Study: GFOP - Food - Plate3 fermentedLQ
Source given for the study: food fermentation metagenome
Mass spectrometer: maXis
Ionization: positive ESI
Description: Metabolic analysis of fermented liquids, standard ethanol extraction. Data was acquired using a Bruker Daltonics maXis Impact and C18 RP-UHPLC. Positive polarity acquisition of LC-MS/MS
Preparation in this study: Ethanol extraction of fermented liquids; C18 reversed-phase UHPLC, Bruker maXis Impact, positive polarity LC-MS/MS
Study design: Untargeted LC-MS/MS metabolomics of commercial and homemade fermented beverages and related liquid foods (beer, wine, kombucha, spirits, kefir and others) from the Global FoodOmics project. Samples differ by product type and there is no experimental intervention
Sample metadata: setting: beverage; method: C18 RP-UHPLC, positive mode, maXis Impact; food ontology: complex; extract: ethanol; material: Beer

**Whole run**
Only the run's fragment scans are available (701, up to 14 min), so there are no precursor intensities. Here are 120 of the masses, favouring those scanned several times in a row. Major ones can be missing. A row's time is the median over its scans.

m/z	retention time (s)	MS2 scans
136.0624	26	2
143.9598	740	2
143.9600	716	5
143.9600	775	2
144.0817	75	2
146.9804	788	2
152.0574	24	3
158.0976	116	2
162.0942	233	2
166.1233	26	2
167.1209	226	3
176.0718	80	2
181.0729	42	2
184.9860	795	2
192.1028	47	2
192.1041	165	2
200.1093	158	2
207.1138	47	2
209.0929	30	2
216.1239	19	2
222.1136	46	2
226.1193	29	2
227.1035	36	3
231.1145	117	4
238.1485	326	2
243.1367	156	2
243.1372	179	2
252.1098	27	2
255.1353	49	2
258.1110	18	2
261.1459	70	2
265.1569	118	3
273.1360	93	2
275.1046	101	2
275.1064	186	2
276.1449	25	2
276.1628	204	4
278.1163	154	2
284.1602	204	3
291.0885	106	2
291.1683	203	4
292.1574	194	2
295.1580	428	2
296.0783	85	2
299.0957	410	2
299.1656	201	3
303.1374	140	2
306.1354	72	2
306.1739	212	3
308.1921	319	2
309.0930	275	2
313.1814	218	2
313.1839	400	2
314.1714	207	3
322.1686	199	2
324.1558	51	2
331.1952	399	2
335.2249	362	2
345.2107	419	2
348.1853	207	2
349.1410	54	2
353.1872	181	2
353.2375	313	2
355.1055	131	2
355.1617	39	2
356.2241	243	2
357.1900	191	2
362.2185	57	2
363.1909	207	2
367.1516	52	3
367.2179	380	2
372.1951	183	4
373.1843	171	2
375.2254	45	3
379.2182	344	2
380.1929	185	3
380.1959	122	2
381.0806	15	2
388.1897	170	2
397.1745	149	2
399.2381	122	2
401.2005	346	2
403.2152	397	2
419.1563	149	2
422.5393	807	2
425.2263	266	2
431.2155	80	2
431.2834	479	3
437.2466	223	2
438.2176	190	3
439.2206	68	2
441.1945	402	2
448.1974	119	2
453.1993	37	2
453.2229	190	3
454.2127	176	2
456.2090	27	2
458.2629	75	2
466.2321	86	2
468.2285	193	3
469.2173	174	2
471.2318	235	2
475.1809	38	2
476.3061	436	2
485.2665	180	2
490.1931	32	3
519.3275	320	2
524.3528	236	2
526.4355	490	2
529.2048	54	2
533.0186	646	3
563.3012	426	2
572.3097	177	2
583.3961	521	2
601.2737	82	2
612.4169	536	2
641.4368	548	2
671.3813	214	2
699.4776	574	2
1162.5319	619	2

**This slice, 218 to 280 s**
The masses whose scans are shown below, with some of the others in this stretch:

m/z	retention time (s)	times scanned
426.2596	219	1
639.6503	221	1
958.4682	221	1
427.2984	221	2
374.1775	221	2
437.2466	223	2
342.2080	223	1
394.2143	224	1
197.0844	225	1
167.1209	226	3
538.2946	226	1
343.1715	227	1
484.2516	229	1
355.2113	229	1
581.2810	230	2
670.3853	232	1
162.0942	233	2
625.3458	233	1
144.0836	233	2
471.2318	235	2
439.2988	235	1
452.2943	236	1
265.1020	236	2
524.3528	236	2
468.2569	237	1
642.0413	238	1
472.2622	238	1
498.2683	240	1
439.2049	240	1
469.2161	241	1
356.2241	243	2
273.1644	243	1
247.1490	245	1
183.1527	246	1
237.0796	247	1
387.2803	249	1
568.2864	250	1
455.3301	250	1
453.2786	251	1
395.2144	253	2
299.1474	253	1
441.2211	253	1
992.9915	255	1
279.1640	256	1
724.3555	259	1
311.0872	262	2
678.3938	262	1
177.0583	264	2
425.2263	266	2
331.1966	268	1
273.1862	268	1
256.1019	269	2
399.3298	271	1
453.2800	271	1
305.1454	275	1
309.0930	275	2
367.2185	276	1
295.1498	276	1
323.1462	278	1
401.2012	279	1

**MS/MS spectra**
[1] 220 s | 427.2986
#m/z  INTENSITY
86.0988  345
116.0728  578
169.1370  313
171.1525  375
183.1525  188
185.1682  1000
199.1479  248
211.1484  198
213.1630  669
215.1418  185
The ion is C21H39N4O5+. This scan alone may not settle the call.

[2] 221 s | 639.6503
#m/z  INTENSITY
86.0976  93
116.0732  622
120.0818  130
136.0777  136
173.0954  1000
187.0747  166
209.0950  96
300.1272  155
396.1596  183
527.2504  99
Small ions: 120.0818 C8H10N+, 86.0976 C5H12N+.

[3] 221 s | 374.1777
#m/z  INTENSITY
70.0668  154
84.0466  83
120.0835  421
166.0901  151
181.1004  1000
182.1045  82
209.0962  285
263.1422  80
Ion C19H24N3O5+, likely [M+H]+ of C19H23N3O5; structure open.

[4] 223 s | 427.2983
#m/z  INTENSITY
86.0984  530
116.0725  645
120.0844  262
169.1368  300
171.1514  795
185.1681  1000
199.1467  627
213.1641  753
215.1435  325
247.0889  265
Ion C21H39N4O5+, likely [M+H]+ of C21H38N4O5; structure open.
Assigned peaks:
  m/z 86.0984 C5H12N+
  m/z 116.0725 C5H10NO2+
  m/z 171.1514 C9H19N2O+
  m/z 199.1467 C10H19N2O2+
  m/z 213.1641 C16H21+
  m/z 215.1435 C15H19O+

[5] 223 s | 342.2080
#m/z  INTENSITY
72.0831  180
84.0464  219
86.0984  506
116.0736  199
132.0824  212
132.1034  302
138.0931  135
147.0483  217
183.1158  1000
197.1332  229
Small ions: 132.0824 C9H10N+, 86.0984 C5H12N+, 84.0464 C4H6NO+. Often a marker: 86.0984 (leucine or isoleucine immonium), 84.0464 (glutamate or glutamine fragment); isomers are possible.

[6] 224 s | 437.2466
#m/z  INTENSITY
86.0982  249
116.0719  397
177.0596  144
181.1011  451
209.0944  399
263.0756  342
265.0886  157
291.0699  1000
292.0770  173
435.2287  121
Small ions: 116.0719 C5H10NO2+, 86.0982 C5H12N+. Often a marker: 86.0982 (leucine or isoleucine immonium); isomers are possible.

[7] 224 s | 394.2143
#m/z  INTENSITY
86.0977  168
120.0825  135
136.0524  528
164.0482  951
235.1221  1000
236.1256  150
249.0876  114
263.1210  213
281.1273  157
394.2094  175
Small ions: 120.0825 C8H10N+, 86.0977 C5H12N+. Often a marker: 86.0977 (leucine or isoleucine immonium); isomers are possible.

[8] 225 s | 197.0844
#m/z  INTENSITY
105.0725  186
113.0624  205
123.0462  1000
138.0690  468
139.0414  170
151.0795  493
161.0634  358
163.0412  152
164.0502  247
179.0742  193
Precursor loses H2O to 179.0742, 2 H2O to 161.0634, CH2O2 to 151.0795.

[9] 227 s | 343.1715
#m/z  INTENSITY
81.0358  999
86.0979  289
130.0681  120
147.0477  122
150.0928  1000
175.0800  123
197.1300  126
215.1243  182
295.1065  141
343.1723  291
Small ions: 86.0979 C5H12N+. Often a marker: 86.0979 (leucine or isoleucine immonium); isomers are possible.

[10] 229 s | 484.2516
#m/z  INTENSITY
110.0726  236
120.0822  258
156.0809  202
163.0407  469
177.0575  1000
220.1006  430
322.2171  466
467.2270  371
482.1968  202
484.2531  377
Tentative formulas, best first: C23H38N3O6S+, score 0.30. Precursor loses NH3 to 467.2270. Small ions: 120.0822 C8H10N+. Often a marker: 120.0822 (phenylalanine immonium); isomers are possible.

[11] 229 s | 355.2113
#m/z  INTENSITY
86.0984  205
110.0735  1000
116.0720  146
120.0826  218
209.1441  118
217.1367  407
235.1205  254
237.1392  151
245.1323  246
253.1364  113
Small ions: 120.0826 C8H10N+, 116.0720 C5H10NO2+, 86.0984 C5H12N+. Often a marker: 120.0826 (phenylalanine immonium), 86.0984 (leucine or isoleucine immonium); isomers are possible.

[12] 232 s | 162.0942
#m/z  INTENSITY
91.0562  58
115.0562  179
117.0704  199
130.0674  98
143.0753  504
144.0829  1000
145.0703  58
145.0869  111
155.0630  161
[M+H]+ of C10H11NO, probably Indole-3-ethanol, OCCc1c[nH]c2ccccc12. Likely class: Indoles and derivatives.
Assigned peaks:
  m/z 91.0562 C7H7+ (loss of C3H5NO)
  m/z 115.0562 C9H7+ (loss of CH5NO)
  m/z 117.0704 C9H9+ (loss of CH3NO)
  m/z 130.0674 C9H8N+ indolylmethyl (quinolinium)
  m/z 144.0829 C10H10N+ (loss of H2O)
Possible structures for C10H11NO [M+H]+ (probability):
  Indole-3-ethanol, OCCc1c[nH]c2ccccc12 77%
  none of these 23%

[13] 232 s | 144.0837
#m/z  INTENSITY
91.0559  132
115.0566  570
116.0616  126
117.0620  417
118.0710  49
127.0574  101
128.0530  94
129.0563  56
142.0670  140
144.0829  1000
Elutes with scan 12, and the two masses fit one molecule, C10H11NO, as [M+H]+ there and [M+H-H2O]+ here. Without that clue: Precursor loses NH3 to 127.0574. Small ions: 142.0670 C10H8N+, 91.0559 C7H7+. Often a marker: 91.0559 (benzyl or tropylium); isomers are possible.

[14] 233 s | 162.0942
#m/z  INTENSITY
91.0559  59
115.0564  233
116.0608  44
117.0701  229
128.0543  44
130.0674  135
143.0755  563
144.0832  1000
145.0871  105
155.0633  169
[M+H]+ of C10H11NO, probably Indole-3-ethanol, OCCc1c[nH]c2ccccc12. Likely class: Indoles and derivatives.
Assigned peaks:
  m/z 91.0559 C7H7+ (loss of C3H5NO)
  m/z 115.0564 C9H7+ (loss of CH5NO)
  m/z 117.0701 C9H9+ (loss of CH3NO)
  m/z 130.0674 C9H8N+ indolylmethyl (quinolinium)
  m/z 144.0832 C10H10N+ (loss of H2O)
Possible structures for C10H11NO [M+H]+ (probability):
  Indole-3-ethanol, OCCc1c[nH]c2ccccc12 77%
  none of these 23%

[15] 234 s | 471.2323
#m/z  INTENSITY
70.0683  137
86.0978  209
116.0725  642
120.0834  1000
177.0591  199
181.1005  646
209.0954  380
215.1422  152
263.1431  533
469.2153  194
Ion C24H31N4O6+, likely [M+H]+ of C24H30N4O6; structure open.

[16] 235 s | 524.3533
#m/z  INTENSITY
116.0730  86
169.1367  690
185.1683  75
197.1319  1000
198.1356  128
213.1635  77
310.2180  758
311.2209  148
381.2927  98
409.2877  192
Ion C26H46N5O6+, likely [M+H]+ of C26H45N5O6; structure open.

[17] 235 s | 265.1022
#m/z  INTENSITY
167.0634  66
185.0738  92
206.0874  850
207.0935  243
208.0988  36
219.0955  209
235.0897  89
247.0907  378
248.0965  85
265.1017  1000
Tentative formulas, best first: C13H17N2O2S+, score 0.77; C15H18ClO2+, score 0.20. If right, neutral C13H16N2O2S, [M+H]+. If C13H17N2O2S+: assigned product ions: 247.0907 C13H15N2OS+, 235.0897 C12H15N2OS+, 219.0955 C12H15N2S+, 167.0634 C8H11N2S+. Precursor loses H2O to 247.0907, CH2O2 to 219.0955.

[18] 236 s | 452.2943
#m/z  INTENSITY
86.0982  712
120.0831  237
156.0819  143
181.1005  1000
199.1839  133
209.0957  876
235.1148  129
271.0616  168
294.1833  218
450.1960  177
Small ions: 156.0819 C11H10N+, 86.0982 C5H12N+. Often a marker: 86.0982 (leucine or isoleucine immonium); isomers are possible.

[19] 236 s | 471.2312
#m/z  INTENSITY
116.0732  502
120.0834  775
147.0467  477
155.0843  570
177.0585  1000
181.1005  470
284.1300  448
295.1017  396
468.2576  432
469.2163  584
The ion is C24H31N4O6+. This scan alone may not settle the call.

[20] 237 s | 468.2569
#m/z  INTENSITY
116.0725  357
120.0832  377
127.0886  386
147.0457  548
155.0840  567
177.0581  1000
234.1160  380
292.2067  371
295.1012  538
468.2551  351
Ion C26H34N3O5+, likely [M+H]+ of C26H33N3O5; structure open.
Assigned peaks:
  m/z 116.0725 C5H10NO2+
  m/z 127.0886 C6H11N2O+
  m/z 147.0457 C9H7O2+
  m/z 155.0840 C7H11N2O2+
  m/z 295.1012 C18H15O4+
  m/z 468.2551 precursor
Possible structures for C26H33N3O5 [M+H]+ (probability):
  COc1cc(C=CC(=O)N(CCCN)CCCCNC(=O)C=Cc2ccc(O)cc2)ccc1O 10%
  COc1cc(C=CC(=O)NCCCCN(CCCN)C(=O)C=Cc2ccc(O)cc2)ccc1O 5%
  COc1cc(C=CC(=O)N(CCCCN)CCCNC(=O)C=Cc2ccc(O)cc2)ccc1O 4%
  COc1cc(C=CC(=O)NCCCN(CCCCN)C(=O)C=Cc2ccc(O)cc2)ccc1O 4%
  none of these 77%

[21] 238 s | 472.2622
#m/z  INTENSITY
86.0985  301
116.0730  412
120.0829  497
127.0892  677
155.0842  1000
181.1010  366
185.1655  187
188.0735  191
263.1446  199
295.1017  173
Small ions: 116.0730 C5H10NO2+, 86.0985 C5H12N+. Often a marker: 86.0985 (leucine or isoleucine immonium); isomers are possible.

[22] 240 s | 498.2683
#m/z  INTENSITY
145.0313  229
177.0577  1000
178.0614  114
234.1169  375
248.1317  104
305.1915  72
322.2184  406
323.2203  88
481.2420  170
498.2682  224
Tentative formulas, best first: C24H40N3O6S+, score 0.09. Precursor loses NH3 to 481.2420.

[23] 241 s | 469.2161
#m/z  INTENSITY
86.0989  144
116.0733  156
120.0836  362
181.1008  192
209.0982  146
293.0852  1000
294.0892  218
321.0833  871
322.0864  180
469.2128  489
Tentative formulas, best first: C26H33N2O4S+, score 0.09.

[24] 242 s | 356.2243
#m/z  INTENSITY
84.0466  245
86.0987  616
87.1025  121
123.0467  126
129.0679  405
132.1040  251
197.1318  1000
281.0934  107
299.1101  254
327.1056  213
Ion formula probably C22H30NO3+. This scan alone may not settle the call. Much of the strong signal is not assigned to this ion.

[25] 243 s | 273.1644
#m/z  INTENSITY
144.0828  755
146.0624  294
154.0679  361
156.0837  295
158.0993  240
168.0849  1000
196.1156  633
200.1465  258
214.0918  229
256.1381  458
Tentative formulas, best first: C13H25N2O2S+, score 0.82. If right, neutral C13H24N2O2S, [M+H]+. If C13H25N2O2S+: fragment formulas: 256.1381 C13H22NO2S+, 214.0918 C10H16NO2S+, 200.1465 C11H22NS+, 196.1156 C11H18NS+, 168.0849 C9H14NS+, 158.0993 C8H16NS+, 156.0837 C8H14NS+, 146.0624 C9H8NO+, 144.0828 C10H10N+. Precursor loses NH3 to 256.1381, C3H9N to 214.0918.

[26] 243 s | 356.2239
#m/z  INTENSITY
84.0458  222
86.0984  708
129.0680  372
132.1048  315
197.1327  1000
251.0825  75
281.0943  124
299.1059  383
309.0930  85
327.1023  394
Ion formula probably C22H30NO3+.
Assigned peaks:
  m/z 84.0458 C4H6NO+
  m/z 86.0984 C5H12N+
  m/z 197.1327 C15H17+

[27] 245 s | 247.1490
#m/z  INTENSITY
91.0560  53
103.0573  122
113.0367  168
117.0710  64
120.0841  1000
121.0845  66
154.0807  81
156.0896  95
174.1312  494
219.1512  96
Tentative formulas, best first: C11H23N2O2S+, score 0.20. Small ions: 117.0710 C9H9+.

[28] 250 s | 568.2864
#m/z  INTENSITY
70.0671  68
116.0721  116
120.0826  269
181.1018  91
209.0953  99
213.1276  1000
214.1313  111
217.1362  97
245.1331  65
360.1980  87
Small ions: 116.0721 C5H10NO2+, 70.0671 C4H8N+.

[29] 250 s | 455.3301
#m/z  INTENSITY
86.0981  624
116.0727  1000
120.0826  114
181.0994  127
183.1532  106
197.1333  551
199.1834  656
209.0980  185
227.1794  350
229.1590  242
Ion formula probably C23H43N4O5+. This scan alone may not settle the call.
Assigned peaks:
  m/z 86.0981 C5H12N+
  m/z 116.0727 C5H10NO2+
  m/z 120.0826 C8H10N+
  m/z 181.0994 C9H13N2O2+
  m/z 197.1333 C15H17+
  m/z 199.1834 C11H23N2O+
  m/z 209.0980 C15H13O+
  m/z 227.1794 C17H23+

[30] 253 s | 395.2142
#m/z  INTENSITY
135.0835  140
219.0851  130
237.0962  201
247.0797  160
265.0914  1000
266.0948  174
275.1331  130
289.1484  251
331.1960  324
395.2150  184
Ion C22H27N4O3+, likely [M+H]+ of C22H26N4O3; structure open. This scan alone may not settle the call.
Assigned peaks:
  m/z 275.1331 C17H15N4+
  m/z 289.1484 C18H17N4+
  m/z 331.1960 C21H23N4+ (loss of CH2O2 + H2O)
  m/z 395.2150 precursor
Possible structures for C22H26N4O3 [M+H]+ (probability):
  NC(N)=NCCCCNC(=O)C=Cc1ccc2c(c1)CC(c1ccc(O)cc1)O2 7%
  N=C(N)NCCCCNC(=O)C=Cc1ccc(O)c(C=Cc2ccc(O)cc2)c1 (in silico) 5%
  N=C(N)NCCCCNC(=O)C(C=Cc1ccc(O)cc1)=Cc1ccc(O)cc1 (in silico) 5%
  none of these 83%

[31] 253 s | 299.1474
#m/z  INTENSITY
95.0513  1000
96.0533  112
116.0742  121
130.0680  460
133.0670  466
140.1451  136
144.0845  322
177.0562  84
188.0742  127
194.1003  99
Small ions: 140.1451 C9H18N+, 95.0513 C6H7O+.

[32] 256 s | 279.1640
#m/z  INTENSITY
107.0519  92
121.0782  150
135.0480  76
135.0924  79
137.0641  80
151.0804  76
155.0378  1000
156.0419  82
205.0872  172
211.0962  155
Tentative formulas, best first: C13H27O4S+, score 0.17.

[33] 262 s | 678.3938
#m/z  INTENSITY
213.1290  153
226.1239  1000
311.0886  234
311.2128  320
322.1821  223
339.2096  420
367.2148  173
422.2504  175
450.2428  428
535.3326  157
Ion C32H52N7O9+, likely [M+H]+ of C32H51N7O9; structure open. Likely class: Polypeptides.
Assigned peaks:
  m/z 213.1290 C15H17O+
  m/z 226.1239 C15H16NO+
  m/z 339.2096 C21H27N2O2+
Possible structures for C32H51N7O9 [M+H]+ (probability):
  CCC(C)C(NC(=O)C(CCC(N)=O)NC(=O)C1CCCN1C(=O)C(NC(=O)C1CCC(=O)N1)C(C)CC)C(=O)N1CCCC1C(=O)O (in silico) 9%
  CCC(C)C(NC(=O)C(CCC(N)=O)NC(=O)C1CCCN1C(=O)C(CC(C)C)NC(=O)C1CCC(=O)N1)C(=O)N1CCCC1C(=O)O (in silico) 4%
  none of these 87%

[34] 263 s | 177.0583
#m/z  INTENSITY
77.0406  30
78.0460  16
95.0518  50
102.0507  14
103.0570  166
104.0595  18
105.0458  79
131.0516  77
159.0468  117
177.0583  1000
Precursor loses H2O to 159.0468, CH2O2 to 131.0516, C2H2O3 to 103.0570.

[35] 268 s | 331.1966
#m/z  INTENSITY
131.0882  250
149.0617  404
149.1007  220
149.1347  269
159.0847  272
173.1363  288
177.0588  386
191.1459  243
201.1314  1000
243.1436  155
Tentative formulas, best first: C17H31O4S+, score 0.34. Small ions: 149.1347 C11H17+.

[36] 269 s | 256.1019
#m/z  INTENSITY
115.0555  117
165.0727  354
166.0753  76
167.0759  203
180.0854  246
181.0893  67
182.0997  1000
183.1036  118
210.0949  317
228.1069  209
Precursor loses CO to 228.1069, CH2O2 to 210.0949, C2H2O3 to 182.0997.

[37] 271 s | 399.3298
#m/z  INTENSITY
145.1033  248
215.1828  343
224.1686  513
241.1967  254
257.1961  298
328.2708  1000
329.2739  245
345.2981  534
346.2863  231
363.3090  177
Precursor loses 2 H2O to 363.3090, 3 H2O to 345.2981.

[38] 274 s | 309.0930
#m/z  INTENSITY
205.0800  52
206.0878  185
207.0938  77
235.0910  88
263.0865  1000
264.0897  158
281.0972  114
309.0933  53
Formula C14H16N2O4S ([M+H]+), rings plus double bonds: 8. No structure assigned.
Assigned peaks:
  m/z 205.0800 C11H13N2S+
  m/z 235.0910 C12H15N2OS+ (loss of C2H2O3)
  m/z 263.0865 C13H15N2O2S+ (loss of CH2O2)
  m/z 281.0972 C13H17N2O3S+ (loss of CO)
  m/z 309.0933 precursor

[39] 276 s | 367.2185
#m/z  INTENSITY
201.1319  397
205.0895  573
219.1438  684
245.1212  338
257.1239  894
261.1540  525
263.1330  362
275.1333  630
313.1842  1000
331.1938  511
Ion C23H28FN2O+; neutral C23H27FN2O, RDBE 11; structure open.

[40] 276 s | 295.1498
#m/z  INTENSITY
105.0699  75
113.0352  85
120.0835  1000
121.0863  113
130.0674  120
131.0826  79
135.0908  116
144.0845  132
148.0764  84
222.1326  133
Tentative formulas, best first: C15H23N2O2S+, score 0.22.

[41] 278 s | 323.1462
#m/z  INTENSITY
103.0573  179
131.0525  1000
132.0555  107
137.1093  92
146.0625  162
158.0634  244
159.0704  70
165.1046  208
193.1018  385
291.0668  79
Small ions: 137.1093 C8H13N2+.

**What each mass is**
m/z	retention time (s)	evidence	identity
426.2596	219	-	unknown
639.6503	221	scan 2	unknown
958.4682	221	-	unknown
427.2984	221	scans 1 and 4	probably C21H38N4O5 [M+H]+
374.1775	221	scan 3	probably C19H23N3O5 [M+H]+
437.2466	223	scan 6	unknown
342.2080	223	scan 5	unknown
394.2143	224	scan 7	unknown
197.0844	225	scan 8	unknown
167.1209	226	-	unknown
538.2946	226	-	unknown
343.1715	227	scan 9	unknown
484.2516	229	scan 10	unknown
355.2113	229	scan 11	unknown
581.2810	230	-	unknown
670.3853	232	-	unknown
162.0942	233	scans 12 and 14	likely Indole-3-ethanol, C10H11NO [M+H]+
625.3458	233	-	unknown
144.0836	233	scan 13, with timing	probably [M+H-H2O]+ of the molecule that gives 162.0942 (likely Indole-3-ethanol)
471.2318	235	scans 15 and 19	probably C24H30N4O6 [M+H]+
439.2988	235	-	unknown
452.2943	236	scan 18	unknown
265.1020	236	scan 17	unknown
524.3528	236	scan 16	probably C26H45N5O6 [M+H]+
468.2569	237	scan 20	probably C26H33N3O5 [M+H]+
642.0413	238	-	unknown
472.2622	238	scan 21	unknown
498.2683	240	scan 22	unknown
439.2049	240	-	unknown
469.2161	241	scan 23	unknown
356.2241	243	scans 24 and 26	tentatively C22H30NO3+ (the spectrum may be mixed)
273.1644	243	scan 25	unknown
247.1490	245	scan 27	unknown
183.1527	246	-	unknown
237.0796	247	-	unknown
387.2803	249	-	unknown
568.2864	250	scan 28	unknown
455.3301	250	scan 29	tentatively C23H43N4O5+
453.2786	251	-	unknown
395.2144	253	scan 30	probably C22H26N4O3 [M+H]+
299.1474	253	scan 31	unknown
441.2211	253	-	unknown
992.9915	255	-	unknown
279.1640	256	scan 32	unknown
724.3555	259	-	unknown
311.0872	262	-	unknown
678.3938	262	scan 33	probably C32H51N7O9 [M+H]+
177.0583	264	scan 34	unknown
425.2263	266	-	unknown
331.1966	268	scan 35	unknown
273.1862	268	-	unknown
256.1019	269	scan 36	unknown
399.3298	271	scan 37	unknown
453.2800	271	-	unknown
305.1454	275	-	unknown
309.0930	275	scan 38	probably C14H16N2O4S [M+H]+
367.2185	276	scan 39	C23H28FN2O+
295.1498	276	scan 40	unknown
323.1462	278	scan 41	unknown
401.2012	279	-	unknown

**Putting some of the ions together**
- At 233 s, 2 masses probably come from one molecule, likely Indole-3-ethanol (C10H11NO): 162.0942 [M+H]+ and 144.0836 [M+H-H2O]+.